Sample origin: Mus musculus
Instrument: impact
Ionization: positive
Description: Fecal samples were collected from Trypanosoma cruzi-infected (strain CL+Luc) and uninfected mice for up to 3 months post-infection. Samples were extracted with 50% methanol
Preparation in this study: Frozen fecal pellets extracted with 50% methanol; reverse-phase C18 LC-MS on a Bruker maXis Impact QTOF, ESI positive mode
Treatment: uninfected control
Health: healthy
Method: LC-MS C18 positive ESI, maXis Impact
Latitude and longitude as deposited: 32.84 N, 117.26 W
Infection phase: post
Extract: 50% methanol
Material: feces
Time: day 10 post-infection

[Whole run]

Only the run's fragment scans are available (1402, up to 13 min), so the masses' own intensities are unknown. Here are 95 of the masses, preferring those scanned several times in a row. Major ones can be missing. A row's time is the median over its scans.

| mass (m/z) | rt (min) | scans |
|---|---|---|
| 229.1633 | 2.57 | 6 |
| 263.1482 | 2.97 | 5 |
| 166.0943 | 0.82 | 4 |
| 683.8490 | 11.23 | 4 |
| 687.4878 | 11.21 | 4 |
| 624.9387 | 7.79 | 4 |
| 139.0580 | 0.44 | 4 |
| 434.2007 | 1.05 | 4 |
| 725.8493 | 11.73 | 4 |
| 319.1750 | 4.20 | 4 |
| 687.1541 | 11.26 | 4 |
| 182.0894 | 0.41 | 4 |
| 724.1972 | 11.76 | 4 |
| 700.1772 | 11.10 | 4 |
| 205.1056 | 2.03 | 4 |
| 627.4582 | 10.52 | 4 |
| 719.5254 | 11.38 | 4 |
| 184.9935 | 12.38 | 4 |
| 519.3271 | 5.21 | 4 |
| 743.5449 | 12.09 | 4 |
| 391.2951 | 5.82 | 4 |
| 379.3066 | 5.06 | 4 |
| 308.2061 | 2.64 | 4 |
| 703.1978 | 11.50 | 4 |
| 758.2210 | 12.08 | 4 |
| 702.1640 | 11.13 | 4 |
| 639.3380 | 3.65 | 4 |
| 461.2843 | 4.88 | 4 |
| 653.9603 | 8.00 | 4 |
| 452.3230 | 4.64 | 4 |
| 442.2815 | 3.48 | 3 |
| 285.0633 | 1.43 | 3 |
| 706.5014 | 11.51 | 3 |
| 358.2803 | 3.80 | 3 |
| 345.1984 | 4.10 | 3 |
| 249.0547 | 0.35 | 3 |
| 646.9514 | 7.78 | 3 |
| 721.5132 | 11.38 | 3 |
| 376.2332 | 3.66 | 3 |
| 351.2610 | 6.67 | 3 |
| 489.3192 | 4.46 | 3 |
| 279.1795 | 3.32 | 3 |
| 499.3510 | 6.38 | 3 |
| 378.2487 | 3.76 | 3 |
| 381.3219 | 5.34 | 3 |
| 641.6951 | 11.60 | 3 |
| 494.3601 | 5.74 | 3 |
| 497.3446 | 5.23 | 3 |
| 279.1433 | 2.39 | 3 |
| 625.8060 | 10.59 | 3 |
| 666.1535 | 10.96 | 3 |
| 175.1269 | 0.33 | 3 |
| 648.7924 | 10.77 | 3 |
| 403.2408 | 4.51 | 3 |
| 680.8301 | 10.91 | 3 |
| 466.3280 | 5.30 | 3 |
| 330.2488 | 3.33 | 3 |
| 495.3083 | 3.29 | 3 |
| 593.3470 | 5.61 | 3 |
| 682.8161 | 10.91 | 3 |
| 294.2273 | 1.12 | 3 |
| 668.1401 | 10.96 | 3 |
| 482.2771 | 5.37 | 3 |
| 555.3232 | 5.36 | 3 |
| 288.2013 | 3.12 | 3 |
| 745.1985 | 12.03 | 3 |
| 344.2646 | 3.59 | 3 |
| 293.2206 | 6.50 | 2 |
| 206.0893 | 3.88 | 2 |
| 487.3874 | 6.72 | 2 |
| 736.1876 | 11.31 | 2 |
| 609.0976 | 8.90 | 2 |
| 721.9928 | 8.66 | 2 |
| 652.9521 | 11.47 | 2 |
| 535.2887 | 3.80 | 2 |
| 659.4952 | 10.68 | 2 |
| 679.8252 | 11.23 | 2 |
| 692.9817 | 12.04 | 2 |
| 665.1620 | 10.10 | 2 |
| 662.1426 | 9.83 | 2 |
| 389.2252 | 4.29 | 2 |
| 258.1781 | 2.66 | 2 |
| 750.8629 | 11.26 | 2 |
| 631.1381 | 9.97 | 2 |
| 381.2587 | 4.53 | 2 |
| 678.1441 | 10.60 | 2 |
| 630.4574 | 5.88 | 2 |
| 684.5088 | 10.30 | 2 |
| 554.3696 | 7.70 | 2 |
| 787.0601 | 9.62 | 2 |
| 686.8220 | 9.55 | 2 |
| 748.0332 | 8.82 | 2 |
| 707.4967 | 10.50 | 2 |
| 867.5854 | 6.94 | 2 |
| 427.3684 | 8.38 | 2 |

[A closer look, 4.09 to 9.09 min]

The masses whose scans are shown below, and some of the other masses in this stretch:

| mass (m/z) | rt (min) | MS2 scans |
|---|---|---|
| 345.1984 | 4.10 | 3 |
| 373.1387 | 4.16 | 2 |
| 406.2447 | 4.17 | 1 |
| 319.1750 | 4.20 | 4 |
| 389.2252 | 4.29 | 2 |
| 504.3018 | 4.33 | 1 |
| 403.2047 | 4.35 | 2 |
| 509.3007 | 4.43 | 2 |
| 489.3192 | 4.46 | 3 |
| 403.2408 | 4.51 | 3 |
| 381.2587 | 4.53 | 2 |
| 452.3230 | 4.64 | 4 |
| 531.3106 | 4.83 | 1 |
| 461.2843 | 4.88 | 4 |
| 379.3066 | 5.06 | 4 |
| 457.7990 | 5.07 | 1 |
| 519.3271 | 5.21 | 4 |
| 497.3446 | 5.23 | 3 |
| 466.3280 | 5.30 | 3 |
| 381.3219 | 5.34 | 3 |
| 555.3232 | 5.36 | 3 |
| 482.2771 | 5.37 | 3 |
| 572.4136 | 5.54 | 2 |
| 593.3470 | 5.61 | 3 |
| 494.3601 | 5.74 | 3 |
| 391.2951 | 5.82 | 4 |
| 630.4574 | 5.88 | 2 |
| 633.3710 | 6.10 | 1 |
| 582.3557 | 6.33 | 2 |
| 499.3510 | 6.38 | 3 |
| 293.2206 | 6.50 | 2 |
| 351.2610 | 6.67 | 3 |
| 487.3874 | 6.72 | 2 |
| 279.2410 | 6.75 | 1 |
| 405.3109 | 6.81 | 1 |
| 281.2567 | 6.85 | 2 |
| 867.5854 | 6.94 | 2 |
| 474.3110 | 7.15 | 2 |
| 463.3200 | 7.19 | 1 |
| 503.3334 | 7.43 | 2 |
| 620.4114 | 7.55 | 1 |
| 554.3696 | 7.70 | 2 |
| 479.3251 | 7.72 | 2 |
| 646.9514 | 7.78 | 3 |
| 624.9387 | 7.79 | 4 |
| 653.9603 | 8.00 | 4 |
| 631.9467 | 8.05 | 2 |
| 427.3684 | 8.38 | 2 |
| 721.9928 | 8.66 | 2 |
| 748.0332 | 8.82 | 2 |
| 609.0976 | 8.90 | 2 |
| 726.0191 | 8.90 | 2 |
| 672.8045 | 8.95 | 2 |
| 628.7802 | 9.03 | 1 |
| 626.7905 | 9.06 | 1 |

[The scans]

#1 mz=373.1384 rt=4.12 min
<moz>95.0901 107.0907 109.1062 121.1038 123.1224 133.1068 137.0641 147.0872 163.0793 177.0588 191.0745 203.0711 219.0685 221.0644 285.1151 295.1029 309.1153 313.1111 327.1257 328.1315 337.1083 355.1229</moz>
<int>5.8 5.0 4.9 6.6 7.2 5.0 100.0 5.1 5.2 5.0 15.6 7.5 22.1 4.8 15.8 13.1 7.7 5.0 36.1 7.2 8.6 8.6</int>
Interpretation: Likely calcium adduct ion: CaC12H29O10+.

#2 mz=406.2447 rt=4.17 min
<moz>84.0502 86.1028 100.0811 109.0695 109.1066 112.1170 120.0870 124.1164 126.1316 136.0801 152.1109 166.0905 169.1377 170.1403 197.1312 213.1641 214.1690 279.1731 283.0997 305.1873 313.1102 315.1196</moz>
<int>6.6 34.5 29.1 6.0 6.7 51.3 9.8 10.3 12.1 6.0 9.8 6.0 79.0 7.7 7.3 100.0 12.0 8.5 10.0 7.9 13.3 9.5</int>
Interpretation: Ion formula probably C17H37NNaO8+. This ion alone may not settle the call. Much of the strong signal is not assigned to this ion.

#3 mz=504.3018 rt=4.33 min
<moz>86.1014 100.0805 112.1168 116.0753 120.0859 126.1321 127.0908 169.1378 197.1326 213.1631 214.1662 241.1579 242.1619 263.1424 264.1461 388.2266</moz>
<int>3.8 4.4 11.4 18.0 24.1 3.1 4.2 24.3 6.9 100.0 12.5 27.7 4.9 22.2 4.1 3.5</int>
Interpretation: Fragments: 263.1424 C19H19O+, 241.1579 C17H21O+, 213.1631 C16H21+, 197.1326 C15H17+, 120.0859 C5H14NS+. Ion formula probably C25H46NO7S+.

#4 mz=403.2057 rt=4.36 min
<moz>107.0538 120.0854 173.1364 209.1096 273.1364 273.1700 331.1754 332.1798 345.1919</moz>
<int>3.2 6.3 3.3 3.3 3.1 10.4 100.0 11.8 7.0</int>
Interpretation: Candidate ion formulas, none certain: C22H31N2O3S+, score 0.14. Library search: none.

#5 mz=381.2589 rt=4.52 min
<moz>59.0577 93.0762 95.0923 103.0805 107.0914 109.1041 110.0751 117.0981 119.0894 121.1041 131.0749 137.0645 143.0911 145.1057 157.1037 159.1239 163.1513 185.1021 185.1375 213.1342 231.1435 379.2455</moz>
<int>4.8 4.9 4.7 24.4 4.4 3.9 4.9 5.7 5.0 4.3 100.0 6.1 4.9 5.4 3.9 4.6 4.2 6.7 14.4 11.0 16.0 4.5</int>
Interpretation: Candidate ion formulas, none certain: C21H37N2O2S+, score 0.12. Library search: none.

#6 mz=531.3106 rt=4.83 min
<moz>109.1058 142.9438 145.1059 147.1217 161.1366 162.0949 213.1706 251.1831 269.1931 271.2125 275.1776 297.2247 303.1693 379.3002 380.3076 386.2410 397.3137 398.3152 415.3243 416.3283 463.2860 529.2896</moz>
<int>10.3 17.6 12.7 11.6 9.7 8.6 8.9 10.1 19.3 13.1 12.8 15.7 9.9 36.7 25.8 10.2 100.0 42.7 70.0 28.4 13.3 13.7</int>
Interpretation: Ion formula probably C27H48O8P+. A better scan would help confirm this.

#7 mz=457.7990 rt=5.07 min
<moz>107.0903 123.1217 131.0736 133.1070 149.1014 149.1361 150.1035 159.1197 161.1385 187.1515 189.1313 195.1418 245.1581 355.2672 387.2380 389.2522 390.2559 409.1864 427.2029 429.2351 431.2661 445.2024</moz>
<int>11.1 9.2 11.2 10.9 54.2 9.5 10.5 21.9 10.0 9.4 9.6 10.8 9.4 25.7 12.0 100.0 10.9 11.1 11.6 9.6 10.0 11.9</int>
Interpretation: Formula: undetermined. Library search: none.

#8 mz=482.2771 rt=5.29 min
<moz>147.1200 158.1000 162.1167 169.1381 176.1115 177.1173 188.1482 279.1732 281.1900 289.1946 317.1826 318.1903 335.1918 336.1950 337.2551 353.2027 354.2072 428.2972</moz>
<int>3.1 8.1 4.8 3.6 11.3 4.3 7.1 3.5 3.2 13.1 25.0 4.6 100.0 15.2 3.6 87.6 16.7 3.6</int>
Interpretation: Ion C24H38F2N5OS+; neutral C24H37F2N5OS, RDBE 8; structure open.

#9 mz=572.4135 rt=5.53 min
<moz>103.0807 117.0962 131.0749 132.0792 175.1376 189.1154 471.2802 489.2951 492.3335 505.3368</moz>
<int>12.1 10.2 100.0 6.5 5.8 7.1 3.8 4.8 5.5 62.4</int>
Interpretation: Ion formula probably C31H58NO8+. The call may need more than this one scan.

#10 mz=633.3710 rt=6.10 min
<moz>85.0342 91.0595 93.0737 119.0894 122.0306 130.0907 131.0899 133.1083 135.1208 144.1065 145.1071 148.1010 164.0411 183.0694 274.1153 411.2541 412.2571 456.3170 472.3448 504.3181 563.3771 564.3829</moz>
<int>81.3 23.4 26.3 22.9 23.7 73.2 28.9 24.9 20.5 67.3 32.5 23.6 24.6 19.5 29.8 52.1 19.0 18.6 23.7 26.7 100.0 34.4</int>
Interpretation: Formula: undetermined. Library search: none.

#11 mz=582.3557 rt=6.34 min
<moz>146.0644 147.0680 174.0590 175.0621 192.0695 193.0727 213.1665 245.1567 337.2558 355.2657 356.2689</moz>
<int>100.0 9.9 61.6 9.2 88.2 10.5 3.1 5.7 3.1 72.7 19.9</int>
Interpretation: Ion formula probably C30H50N3O6S+. What was isolated is the M+2 isotope of that ion.

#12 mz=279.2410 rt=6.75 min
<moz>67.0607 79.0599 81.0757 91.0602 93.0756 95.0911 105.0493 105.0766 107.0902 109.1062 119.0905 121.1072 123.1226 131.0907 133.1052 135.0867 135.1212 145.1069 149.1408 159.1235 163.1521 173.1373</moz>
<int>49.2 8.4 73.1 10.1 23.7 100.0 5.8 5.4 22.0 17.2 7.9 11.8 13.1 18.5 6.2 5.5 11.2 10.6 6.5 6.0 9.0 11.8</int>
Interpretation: By mass alone: 149.1408 C5H17N4O+. Formula: undetermined. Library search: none.

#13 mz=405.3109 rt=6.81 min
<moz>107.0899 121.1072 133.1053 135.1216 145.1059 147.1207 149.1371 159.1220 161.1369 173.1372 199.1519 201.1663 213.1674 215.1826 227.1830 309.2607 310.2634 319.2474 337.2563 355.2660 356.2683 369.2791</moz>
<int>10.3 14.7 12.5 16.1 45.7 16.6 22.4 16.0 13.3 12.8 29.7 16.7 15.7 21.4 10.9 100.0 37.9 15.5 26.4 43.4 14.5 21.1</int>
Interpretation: Ion formula probably C27H42NaO+. This ion alone may not settle the call. Much of the strong signal is not assigned to this ion.

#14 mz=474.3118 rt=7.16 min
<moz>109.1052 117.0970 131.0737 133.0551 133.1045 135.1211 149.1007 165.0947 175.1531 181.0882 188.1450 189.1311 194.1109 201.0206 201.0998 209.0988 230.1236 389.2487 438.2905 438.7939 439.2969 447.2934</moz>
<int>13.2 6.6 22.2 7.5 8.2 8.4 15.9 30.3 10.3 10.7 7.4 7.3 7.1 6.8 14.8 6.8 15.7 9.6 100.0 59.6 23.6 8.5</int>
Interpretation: Neutral losses: 2 H2O to 438.2905. Formula: undetermined. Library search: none.

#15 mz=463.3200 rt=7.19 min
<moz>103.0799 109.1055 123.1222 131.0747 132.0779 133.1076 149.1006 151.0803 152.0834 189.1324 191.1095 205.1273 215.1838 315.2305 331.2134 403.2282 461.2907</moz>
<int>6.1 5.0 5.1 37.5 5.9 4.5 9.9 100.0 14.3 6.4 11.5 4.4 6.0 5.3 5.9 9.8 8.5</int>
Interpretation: Ion formula probably C24H48O6P+. This ion alone may not settle the call. Much of the strong signal is not assigned to this ion.

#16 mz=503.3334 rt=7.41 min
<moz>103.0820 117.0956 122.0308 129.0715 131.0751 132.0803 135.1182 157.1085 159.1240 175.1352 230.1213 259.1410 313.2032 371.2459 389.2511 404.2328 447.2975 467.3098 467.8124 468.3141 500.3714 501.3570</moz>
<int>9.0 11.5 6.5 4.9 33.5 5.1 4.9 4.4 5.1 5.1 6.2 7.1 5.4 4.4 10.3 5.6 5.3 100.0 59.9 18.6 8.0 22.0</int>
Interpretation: Neutral losses: 2 H2O to 467.3098. By mass alone: 159.1240 C6H15N4O+. Formula: undetermined. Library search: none.

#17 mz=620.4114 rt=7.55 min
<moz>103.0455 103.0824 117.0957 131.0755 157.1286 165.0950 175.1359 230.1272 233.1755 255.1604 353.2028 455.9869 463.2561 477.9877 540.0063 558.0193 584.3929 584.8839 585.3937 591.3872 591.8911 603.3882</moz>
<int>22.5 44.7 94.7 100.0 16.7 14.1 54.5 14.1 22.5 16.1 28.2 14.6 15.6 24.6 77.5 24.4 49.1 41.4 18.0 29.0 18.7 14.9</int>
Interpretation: Neutral losses: NH3 to 603.3882, 2 H2O to 584.3929. Formula: undetermined. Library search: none.

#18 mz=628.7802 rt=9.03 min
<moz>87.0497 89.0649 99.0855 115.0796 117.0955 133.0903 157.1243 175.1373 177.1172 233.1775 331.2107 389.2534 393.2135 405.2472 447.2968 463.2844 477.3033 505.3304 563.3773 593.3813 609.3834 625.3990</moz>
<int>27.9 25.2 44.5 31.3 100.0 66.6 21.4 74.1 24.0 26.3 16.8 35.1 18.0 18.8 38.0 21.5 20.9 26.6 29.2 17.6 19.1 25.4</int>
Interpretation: Reads as siloxane background ion. A better scan would help confirm this.

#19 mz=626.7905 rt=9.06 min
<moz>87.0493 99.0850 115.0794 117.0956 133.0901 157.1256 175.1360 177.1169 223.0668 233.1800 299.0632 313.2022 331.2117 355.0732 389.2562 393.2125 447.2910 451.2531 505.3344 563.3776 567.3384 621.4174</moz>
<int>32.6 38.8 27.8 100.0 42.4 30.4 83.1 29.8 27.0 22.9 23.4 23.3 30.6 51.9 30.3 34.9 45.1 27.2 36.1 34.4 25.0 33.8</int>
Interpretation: Reads as siloxane background ion. A better scan would help confirm this.

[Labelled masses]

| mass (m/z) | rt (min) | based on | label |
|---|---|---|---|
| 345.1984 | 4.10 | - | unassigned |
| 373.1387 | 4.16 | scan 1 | probably a calcium adduct ion |
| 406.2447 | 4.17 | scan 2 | tentatively C17H37NNaO8+ (the spectrum may be mixed) |
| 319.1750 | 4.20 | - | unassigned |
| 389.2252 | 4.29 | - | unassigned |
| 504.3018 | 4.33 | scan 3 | tentatively C25H46NO7S+ |
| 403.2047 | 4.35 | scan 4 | unassigned |
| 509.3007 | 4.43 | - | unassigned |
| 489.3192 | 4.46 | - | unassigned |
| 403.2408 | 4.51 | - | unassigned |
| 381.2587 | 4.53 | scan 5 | unassigned |
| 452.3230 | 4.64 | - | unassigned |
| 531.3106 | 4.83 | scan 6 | tentatively C27H48O8P+ |
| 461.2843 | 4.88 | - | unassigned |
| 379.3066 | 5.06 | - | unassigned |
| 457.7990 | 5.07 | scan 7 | unassigned |
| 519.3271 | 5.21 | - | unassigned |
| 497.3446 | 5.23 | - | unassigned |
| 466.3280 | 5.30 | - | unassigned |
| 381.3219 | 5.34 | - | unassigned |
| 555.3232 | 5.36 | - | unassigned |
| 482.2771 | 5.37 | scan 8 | C24H38F2N5OS+ |
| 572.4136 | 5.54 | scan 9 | tentatively C31H58NO8+ |
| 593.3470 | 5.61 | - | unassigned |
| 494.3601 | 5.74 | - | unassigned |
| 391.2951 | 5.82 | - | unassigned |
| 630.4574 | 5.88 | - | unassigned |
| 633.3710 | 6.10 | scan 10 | unassigned |
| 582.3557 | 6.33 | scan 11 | perhaps an isotope peak of C30H50N3O6S+ |
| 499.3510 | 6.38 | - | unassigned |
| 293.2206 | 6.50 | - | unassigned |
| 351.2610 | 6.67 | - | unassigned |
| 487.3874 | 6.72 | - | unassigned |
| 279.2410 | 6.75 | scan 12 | unassigned |
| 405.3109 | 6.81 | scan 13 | tentatively C27H42NaO+ (the spectrum may be mixed) |
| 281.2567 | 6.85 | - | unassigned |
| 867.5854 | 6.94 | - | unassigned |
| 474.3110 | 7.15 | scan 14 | unassigned |
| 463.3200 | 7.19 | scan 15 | tentatively C24H48O6P+ (the spectrum may be mixed) |
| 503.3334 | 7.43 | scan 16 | unassigned |
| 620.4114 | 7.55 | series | likely a PEG-type polymer or detergent, in a series with steps of C2H4O |
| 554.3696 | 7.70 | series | likely a PEG-type polymer or detergent, in a series with steps of C2H4O |
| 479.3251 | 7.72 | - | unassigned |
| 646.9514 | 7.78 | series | likely a PEG-type polymer or detergent, in a series with steps of C2H4O |
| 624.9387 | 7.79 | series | likely a PEG-type polymer or detergent, in a series with steps of C2H4O |
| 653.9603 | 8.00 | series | likely a PEG-type polymer or detergent, in a series with steps of C2H4O |
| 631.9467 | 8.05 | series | likely a PEG-type polymer or detergent, in a series with steps of C2H4O |
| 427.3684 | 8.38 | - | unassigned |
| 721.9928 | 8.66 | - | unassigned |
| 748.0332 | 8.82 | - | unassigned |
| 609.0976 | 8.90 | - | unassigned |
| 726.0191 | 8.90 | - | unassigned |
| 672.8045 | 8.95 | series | likely a PEG-type polymer or detergent, in a series with steps of C2H4O |
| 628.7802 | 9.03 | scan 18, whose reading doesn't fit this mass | likely a PEG-type polymer or detergent, in a series with steps of C2H4O |
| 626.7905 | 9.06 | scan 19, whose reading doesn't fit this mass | unassigned |